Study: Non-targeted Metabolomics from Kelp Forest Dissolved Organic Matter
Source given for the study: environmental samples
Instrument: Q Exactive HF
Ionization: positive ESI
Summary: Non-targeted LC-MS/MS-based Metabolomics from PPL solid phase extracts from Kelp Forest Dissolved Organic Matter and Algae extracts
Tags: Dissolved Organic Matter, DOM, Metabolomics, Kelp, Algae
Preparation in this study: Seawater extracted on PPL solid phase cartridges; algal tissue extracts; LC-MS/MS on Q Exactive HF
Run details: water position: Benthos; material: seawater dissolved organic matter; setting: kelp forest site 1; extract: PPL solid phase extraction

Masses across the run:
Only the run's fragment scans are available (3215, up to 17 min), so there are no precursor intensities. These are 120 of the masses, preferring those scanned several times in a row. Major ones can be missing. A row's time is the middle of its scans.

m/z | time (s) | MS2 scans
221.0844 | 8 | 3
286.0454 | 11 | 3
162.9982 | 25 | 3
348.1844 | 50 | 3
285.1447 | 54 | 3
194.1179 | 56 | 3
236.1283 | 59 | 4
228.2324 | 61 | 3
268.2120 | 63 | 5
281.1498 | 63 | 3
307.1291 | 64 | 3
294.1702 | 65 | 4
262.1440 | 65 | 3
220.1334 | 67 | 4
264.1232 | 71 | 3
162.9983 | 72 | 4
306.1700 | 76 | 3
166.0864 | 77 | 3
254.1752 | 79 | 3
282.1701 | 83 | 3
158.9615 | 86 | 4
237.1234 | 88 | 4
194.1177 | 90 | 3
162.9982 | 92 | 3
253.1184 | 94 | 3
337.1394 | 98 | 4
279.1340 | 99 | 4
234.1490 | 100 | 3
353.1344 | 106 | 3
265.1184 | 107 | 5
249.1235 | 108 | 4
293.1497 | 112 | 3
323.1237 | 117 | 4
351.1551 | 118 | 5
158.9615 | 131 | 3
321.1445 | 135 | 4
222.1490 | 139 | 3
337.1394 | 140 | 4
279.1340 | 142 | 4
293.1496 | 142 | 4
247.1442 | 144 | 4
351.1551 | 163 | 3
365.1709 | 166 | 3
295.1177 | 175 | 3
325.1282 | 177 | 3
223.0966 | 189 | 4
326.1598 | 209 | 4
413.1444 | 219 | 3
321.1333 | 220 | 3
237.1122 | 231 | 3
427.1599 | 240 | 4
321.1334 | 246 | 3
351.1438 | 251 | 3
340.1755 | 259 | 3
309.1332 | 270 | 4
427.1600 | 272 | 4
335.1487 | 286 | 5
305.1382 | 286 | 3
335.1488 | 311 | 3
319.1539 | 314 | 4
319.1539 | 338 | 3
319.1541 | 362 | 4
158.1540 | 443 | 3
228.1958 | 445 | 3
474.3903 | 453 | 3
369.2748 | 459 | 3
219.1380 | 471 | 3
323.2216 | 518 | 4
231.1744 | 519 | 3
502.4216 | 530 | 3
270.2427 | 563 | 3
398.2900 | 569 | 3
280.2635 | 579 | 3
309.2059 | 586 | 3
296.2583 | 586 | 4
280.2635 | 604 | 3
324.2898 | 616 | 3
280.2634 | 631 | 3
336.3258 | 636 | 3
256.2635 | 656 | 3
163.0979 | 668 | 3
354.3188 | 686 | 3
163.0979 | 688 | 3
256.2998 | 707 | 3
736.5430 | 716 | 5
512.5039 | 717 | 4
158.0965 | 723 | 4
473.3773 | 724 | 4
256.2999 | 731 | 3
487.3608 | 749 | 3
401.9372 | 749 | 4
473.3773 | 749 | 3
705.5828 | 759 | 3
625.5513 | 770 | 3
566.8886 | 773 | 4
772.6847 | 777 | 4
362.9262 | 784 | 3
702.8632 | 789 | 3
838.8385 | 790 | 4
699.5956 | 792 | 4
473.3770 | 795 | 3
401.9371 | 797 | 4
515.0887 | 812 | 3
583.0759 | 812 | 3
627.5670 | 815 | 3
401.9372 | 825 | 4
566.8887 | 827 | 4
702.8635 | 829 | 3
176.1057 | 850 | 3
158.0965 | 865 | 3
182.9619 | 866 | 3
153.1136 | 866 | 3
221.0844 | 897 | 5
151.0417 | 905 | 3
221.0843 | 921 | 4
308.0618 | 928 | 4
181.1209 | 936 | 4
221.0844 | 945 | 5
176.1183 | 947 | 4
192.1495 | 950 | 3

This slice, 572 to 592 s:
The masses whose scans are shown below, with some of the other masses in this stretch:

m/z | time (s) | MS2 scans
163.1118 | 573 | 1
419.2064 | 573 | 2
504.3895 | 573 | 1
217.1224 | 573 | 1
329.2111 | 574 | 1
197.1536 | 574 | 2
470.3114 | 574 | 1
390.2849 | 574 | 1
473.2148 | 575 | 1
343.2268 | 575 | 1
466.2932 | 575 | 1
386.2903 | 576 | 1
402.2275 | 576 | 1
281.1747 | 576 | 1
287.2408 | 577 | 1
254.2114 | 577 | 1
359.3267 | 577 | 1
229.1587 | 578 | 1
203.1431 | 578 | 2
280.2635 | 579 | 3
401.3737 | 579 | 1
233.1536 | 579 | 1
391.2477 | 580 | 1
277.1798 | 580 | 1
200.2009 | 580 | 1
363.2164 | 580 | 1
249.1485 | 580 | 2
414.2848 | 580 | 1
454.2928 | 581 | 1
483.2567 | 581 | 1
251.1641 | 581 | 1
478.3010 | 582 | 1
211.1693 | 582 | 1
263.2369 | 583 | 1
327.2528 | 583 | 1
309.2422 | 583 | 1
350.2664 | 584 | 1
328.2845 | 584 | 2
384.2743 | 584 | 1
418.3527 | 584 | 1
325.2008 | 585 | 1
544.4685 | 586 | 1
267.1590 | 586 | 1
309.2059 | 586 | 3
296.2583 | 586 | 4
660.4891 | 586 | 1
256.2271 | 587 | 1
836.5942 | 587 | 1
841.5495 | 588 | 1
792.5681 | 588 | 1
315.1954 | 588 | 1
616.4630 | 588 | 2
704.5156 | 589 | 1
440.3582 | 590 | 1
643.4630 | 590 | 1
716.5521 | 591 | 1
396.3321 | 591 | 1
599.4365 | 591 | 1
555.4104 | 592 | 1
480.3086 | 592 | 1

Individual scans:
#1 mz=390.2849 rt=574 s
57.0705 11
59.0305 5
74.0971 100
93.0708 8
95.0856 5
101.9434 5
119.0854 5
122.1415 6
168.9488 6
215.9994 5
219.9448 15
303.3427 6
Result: Assigned product ions: 119.0854 C9H11+, 95.0856 C7H11+, 93.0708 C7H9+, 74.0971 C4H12N+, 57.0705 C4H9+. Ion formula probably C20H40NO6+. (p = 0.84)

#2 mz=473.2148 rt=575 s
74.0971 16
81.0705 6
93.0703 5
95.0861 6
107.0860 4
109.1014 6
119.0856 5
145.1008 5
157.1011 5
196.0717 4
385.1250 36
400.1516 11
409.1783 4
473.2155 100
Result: Fragment formulas: 109.1014 C8H13+, 95.0861 C7H11+, 81.0705 C6H9+. Ion formula probably C24H34NaO8+. (p = 0.89)

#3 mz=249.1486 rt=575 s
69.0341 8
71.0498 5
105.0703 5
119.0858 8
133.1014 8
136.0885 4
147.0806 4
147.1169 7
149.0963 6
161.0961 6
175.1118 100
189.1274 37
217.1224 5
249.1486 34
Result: Fragment formulas: 189.1274 C13H17O+, 175.1118 C12H15O+, 133.1014 C10H13+. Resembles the [M+H-H2O]+ spectrum of Methyl jasmonate (CCC=CCC1C(=O)CCC1CC(=O)OC, m/z 207.1380); the precursor differs by +C2H2O. 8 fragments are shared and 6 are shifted. That gives C15H21O3+. The scaffold is a hypothesis.

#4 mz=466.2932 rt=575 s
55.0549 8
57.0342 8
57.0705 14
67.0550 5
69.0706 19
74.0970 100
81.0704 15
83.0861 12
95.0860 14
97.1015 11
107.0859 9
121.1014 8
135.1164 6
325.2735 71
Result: Assigned product ions: 95.0860 C7H11+, 83.0861 C6H11+, 81.0704 C6H9+, 74.0970 C4H12N+, 69.0706 C5H9+, 57.0705 C4H9+. LPE 17:1, C22H44NO7P, [M+H]+; lysophosphatidylethanolamine by its class-specific fragments. Double-bond position and branching are not determined.

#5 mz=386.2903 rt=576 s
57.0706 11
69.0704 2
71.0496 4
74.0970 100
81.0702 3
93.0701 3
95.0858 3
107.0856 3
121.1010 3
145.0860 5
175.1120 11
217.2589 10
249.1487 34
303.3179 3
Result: Assigned product ions: 175.1120 C12H15O+, 74.0970 C4H12N+. Ion formula C21H40NO5+; adduct and structure open. (p = 0.97)

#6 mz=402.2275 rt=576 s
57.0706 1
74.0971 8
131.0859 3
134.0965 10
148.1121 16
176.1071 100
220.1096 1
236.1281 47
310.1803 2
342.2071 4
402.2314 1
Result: Assigned product ions: 236.1281 C13H18NO3+, 176.1071 C11H14NO+, 148.1121 C10H14N+, 134.0965 C9H12N+. Ion formula probably C23H32NO5+. (p = 0.88)

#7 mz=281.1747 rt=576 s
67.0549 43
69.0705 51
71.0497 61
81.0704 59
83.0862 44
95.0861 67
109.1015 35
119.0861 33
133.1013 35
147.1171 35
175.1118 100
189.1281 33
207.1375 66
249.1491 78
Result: Ion formula C16H25O4+; adduct and structure open. (p = 1.00)

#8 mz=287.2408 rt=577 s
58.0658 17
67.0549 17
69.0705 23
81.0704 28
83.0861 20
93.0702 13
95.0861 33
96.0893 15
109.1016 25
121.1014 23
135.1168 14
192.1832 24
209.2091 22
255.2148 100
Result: Ion formula probably C16H32NO3+. What was isolated is the M+1 isotope of that ion. (p = 0.80)

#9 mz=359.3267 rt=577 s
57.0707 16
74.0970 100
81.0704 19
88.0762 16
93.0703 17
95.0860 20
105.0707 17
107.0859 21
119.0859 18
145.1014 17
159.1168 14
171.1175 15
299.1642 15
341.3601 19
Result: Ion formula probably C20H43N2O3+. This spectrum alone may not be enough to confirm it. (p = 0.64)

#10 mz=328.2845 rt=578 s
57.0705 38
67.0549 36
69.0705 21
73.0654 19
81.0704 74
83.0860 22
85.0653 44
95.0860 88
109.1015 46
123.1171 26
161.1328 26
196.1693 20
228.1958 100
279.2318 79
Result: Fragments: 228.1958 C13H26NO2+, 95.0860 C7H11+. Ion formula C19H38NO3+; adduct and structure open. (p = 0.95)

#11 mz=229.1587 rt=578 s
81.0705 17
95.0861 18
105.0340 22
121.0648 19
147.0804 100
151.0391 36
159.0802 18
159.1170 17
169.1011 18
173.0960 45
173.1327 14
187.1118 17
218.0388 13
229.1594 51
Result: Fragments: 173.0960 C12H13O+, 147.0804 C10H11O+, 121.0648 C8H9O+, 105.0340 C7H5O+. Ion formula C16H21O+; adduct and structure open. (p = 1.00)

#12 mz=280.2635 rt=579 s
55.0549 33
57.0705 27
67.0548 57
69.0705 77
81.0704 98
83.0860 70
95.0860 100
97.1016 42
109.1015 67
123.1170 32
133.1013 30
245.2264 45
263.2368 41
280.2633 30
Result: Fragments: 109.1015 C8H13+, 95.0860 C7H11+, 83.0860 C6H11+, 81.0704 C6H9+, 69.0705 C5H9+, 67.0548 C5H7+. A weak lead: FA 18:2 amide, C18H33NO, [M+H]+. (p = 0.66)

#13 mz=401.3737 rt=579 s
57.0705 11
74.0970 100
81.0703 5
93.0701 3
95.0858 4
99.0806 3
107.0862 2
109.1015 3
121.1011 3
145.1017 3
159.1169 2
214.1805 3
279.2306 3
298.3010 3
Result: Ion formula probably C23H49N2O3+. (p = 0.59)

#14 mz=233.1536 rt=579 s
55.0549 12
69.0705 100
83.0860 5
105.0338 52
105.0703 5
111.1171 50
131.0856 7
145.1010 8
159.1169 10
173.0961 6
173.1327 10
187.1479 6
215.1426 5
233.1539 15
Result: Peaks explained: 105.0338 C7H5O+, 69.0705 C5H9+. Ion formula C15H21O2+; adduct and structure open. (p = 1.00) Class: Benzene and substituted derivatives.

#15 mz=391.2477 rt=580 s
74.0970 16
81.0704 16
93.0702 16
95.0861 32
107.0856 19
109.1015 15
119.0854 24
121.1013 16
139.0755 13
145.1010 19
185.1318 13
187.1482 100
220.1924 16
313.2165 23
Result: Peaks explained: 313.2165 C21H29O2+, 187.1482 C14H19+, 145.1010 C11H13+, 119.0854 C9H11+, 107.0856 C8H11+, 95.0861 C7H11+. C23H35O5+; most likely C23H34O5 as [M+H]+. No structure assigned. (p = 0.85).
Structure candidates, most likely first: ALFADOLONE (aDOLONE) ACETATE, BP STANDARD, CC(=O)OCC(=O)C1CCC2C3CCC4CC(O)CCC4(C)C3C(=O)CC12C as [M+H]+, p=0.16; CC(=O)OC1C=CC(C)C(C(C)=CC=CC(C)C)OC(=O)CC(O)CCC1(C)O as [M+H-H2O]+, p=0.03; other, p=0.81

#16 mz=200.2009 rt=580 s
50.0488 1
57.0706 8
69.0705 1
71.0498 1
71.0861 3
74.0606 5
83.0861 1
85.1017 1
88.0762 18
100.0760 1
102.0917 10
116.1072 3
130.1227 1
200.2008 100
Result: Fragment formulas: 102.0917 C5H12NO+, 88.0762 C4H10NO+, 74.0606 C3H8NO+, 57.0706 C4H9+. [M+H]+ of C12H25NO; probably Dodecanamide, CCCCCCCCCCCC(N)=O or a near isomer. (p = 0.76) Class: Fatty Acyls.

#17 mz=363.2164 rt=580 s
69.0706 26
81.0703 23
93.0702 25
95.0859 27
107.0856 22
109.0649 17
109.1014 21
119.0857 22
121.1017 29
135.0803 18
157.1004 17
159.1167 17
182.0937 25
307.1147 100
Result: Assigned ions: 121.1017 C9H13+, 119.0857 C9H11+, 95.0859 C7H11+, 93.0702 C7H9+, 81.0703 C6H9+, 69.0706 C5H9+. C21H31O5+; most likely C21H30O5 as [M+H]+. No structure assigned. (p = 0.98).
Structure candidates for C21H30O5 [M+H]+, most likely first: COC1C=C(CCC2(C)C(C)CCC3(C)C(C(=O)O)=CCCC32)C(=O)O1, p=0.06; Cespihypotin S, C=C1CCC2CCC34OC3(C(O)(CC(C)=CC(=O)C1)OC4OC)C2(C)C, p=0.04; COC1CC2C3(C)CCC(OC3=O)C2(C)C23CCC(C(C)C)(C=C12)OO3, p=0.03; other, p=0.87

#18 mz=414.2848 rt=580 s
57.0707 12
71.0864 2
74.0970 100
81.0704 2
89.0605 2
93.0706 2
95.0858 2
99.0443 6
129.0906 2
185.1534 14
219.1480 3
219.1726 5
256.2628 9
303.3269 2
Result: Ion formula probably C22H40NO6+. This scan alone may not settle the call. (p = 0.72)

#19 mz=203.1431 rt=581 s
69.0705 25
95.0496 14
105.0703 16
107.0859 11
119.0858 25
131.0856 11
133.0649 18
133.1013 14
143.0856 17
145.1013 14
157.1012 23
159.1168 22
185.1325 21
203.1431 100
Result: Assigned product ions: 119.0858 C9H11+, 69.0705 C5H9+. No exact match. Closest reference: Dihydrojasmonic Acid, CCCCCC1C(=O)CCC1CC(=O)O ([M+H-2H2O]+ 177.1274), shifted by +26.0157 (+C2H2). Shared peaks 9, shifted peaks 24. Ion formula C14H19O+. Likely change: C2H2 more (two carbons and a double bond). The scaffold is a hypothesis.

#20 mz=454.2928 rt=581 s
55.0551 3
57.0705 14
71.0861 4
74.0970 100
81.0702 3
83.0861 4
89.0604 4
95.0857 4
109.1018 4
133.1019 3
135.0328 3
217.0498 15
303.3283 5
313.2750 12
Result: Assigned ions: 313.2750 C19H37O3+, 74.0970 C4H12N+, 57.0705 C4H9+. C21H45NO7P+; most likely C21H44NO7P as [M+H]+. No structure assigned. (p = 0.97)

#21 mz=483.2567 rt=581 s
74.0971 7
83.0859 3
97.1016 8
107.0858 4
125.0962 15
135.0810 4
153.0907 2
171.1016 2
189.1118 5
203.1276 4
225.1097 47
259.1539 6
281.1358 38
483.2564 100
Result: Fragments: 281.1358 C13H22NaO5+, 225.1097 C10H18NaO4+. C23H40NaO9+; most likely C23H40O9 as [M+Na]+. No structure assigned. (p = 0.96)

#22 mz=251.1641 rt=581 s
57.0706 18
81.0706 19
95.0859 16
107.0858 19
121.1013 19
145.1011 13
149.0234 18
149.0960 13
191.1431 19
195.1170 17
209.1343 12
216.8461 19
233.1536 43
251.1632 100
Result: Mass differences fit H2O to 233.1536, C2H4O2 to 191.1431. Small ions: 121.1013 C9H13+, 107.0858 C8H11+, 95.0859 C7H11+, 81.0706 C6H9+.

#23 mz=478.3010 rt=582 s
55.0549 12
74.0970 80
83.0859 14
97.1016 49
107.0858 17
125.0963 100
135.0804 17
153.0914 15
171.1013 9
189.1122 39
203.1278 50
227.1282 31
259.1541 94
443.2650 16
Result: Appears at about the same time as scan 21, and together they fit one molecule, C23H40O9, as [M+Na]+ there and [M+NH4]+ here. The ion is then C23H44NO9+.

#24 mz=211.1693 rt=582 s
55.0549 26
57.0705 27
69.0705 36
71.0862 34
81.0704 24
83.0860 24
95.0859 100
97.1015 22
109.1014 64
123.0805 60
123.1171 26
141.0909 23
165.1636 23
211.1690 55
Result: Assigned ions: 123.0805 C8H11O+, 109.1014 C8H13+, 95.0859 C7H11+. C13H23O2+; most likely C13H22O2 as [M+H]+. No structure assigned. (p = 0.85)

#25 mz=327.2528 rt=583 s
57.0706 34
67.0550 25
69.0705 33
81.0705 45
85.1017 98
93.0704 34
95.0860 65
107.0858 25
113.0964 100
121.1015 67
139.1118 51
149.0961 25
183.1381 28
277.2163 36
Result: Fragment formulas: 139.1118 C9H15O+, 121.1015 C9H13+, 113.0964 C7H13O+, 95.0860 C7H11+, 85.1017 C6H13+, 81.0705 C6H9+. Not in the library, but it fragments like FA 18:2;O offset by +30.0106 = +CH2O. (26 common, 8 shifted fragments) Ion C19H35O4+, neutral C19H34O4. Treat the relationship as a lead only.

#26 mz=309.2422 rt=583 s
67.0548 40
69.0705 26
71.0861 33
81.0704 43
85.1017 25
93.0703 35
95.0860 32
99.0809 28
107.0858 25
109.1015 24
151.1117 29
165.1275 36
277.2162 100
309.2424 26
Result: Fragment formulas: 277.2162 C18H29O2+, 165.1275 C11H17O+, 81.0704 C6H9+, 67.0548 C5H7+. Ion formula C19H33O3+; adduct and structure open. (p = 1.00) Class: Fatty Acyls.

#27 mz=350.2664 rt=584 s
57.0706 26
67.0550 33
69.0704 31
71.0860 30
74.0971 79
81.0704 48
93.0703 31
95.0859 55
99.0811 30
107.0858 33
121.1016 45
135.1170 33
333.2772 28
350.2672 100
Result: Small ions: 135.1170 C10H15+, 121.1016 C9H13+, 95.0859 C7H11+, 81.0704 C6H9+, 74.0971 C4H12N+.

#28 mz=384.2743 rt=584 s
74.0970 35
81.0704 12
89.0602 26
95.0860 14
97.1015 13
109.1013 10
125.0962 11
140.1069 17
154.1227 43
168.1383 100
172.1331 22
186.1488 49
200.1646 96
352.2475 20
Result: Assigned product ions: 200.1646 C11H22NO2+, 168.1383 C10H18NO+. C21H38NO5+; most likely C21H37NO5 as [M+H]+. No structure assigned. (p = 0.84)

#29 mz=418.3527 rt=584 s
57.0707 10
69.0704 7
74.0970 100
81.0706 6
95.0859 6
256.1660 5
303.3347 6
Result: Assigned ions: 81.0706 C6H9+, 74.0970 C4H12N+, 69.0704 C5H9+, 57.0707 C4H9+. Ion formula probably C23H48NO5+. (p = 0.66)

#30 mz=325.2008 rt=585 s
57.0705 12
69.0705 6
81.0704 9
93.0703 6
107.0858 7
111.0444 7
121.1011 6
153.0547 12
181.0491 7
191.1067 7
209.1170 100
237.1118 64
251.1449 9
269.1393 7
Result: Fragment formulas: 209.1170 C12H17O3+, 191.1067 C12H15O2+, 153.0547 C8H9O3+, 111.0444 C6H7O2+, 81.0704 C6H9+, 57.0705 C4H9+. C18H29O5+; most likely C18H28O5 as [M+H]+. No structure assigned. (p = 0.75)

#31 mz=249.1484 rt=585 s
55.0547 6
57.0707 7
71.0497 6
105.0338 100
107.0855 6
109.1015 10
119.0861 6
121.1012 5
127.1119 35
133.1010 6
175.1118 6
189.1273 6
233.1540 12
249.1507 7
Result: Fragments: 127.1119 C8H15O+, 105.0338 C7H5O+. Ion formula C15H21O3+; adduct and structure open. (p = 0.99)

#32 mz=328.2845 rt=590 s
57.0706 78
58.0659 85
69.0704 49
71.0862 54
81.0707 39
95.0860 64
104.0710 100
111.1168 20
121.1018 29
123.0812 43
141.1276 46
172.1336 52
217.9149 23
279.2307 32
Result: Peaks explained: 172.1336 C9H18NO2+, 141.1276 C9H17O+, 95.0860 C7H11+, 71.0862 C5H11+, 69.0704 C5H9+, 57.0706 C4H9+. Ion formula C19H38NO3+; adduct and structure open. (p = 0.99)

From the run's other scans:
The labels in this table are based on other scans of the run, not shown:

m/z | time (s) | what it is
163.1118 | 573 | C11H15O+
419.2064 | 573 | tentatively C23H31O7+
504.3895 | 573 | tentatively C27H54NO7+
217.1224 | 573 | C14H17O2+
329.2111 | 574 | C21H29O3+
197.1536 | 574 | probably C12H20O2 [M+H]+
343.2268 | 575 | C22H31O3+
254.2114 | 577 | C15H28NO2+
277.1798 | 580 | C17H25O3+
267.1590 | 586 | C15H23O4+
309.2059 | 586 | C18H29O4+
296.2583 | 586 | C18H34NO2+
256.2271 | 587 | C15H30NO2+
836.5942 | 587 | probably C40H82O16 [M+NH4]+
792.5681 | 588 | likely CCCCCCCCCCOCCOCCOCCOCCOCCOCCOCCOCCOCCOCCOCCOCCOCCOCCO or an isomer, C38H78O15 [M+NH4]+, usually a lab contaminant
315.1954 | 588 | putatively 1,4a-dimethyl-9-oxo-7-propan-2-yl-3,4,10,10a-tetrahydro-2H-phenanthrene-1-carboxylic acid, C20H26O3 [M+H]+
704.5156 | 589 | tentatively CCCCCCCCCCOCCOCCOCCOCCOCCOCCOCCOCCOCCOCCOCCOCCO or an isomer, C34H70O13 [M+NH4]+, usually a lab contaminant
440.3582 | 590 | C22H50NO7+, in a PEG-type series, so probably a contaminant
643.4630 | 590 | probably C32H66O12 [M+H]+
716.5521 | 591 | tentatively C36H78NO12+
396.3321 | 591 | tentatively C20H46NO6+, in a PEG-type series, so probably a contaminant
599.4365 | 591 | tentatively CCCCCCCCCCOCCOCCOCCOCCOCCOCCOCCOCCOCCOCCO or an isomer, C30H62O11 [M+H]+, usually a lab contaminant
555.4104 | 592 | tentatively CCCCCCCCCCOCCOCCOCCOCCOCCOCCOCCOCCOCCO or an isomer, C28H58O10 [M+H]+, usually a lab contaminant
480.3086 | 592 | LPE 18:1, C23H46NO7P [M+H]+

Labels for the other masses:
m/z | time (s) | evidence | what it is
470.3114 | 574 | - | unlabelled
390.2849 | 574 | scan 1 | tentatively C20H40NO6+
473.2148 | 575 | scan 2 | tentatively C24H34NaO8+
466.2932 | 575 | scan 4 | LPE 17:1, C22H44NO7P [M+H]+
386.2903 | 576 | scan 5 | C21H40NO5+
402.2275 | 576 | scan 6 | tentatively C23H32NO5+
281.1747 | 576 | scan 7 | C16H25O4+
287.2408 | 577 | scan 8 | perhaps an isotope peak of C16H32NO3+
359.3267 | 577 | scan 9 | tentatively C20H43N2O3+
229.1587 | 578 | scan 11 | C16H21O+
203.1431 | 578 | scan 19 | C14H19O+
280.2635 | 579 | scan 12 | tentatively FA 18:2 amide, C18H33NO [M+H]+
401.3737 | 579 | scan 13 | tentatively C23H49N2O3+
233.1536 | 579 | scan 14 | C15H21O2+
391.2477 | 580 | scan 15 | probably C23H34O5 [M+H]+
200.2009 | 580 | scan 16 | likely Dodecanamide or an isomer, C12H25NO [M+H]+, usually a lab contaminant
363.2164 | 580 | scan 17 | probably C21H30O5 [M+H]+
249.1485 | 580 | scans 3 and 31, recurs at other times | C15H21O3+ (perhaps background, or a peak's tail)
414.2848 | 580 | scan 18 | tentatively C22H40NO6+
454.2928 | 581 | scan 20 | probably C21H44NO7P [M+H]+
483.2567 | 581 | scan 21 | probably C23H40O9 [M+Na]+
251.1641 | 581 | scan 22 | unlabelled
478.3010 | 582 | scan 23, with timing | probably [M+NH4]+ of the molecule that gives 483.2567 (C23H40O9)
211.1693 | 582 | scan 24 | probably C13H22O2 [M+H]+
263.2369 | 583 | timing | probably [M+H-NH3]+ of the molecule that gives 280.2635 (tentatively FA 18:2 amide)
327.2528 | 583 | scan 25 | C19H35O4+
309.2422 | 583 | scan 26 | C19H33O3+
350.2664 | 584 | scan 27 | unlabelled
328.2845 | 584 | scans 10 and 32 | C19H38NO3+
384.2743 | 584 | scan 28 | probably C21H37NO5 [M+H]+
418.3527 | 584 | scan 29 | tentatively C23H48NO5+
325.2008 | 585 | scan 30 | probably C18H28O5 [M+H]+
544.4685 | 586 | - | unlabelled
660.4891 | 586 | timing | probably [M+NH4]+ of the molecule that gives 643.4630 (C32H66O12)
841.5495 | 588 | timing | probably [M+Na]+ of the molecule that gives 836.5942 (C40H82O16)
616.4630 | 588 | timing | probably [M+NH4]+ of the molecule that gives 599.4365 (tentatively CCCCCCCCCCOCCOCCOCCOCCOCCOCCOCCOCCOCCOCCO or an isomer), usually a lab contaminant

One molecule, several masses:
- At 579 s, 2 masses probably come from one molecule, tentatively FA 18:2 amide (C18H33NO): 280.2635 [M+H]+ and 263.2369 [M+H-NH3]+.
- At 581 s, 2 masses probably come from one molecule, C23H40O9: 483.2567 [M+Na]+ and 478.3010 [M+NH4]+.
- At 587 s, 2 masses probably come from one molecule, C40H82O16: 836.5942 [M+NH4]+ and 841.5495 [M+Na]+.
- At 590 s, 2 masses probably come from one molecule, C32H66O12: 643.4630 [M+H]+ and 660.4891 [M+NH4]+.
- At 591 s, 2 masses probably come from one molecule, tentatively CCCCCCCCCCOCCOCCOCCOCCOCCOCCOCCOCCOCCOCCO or an isomer (C30H62O11), usually a lab contaminant: 599.4365 [M+H]+ and 616.4630 [M+NH4]+.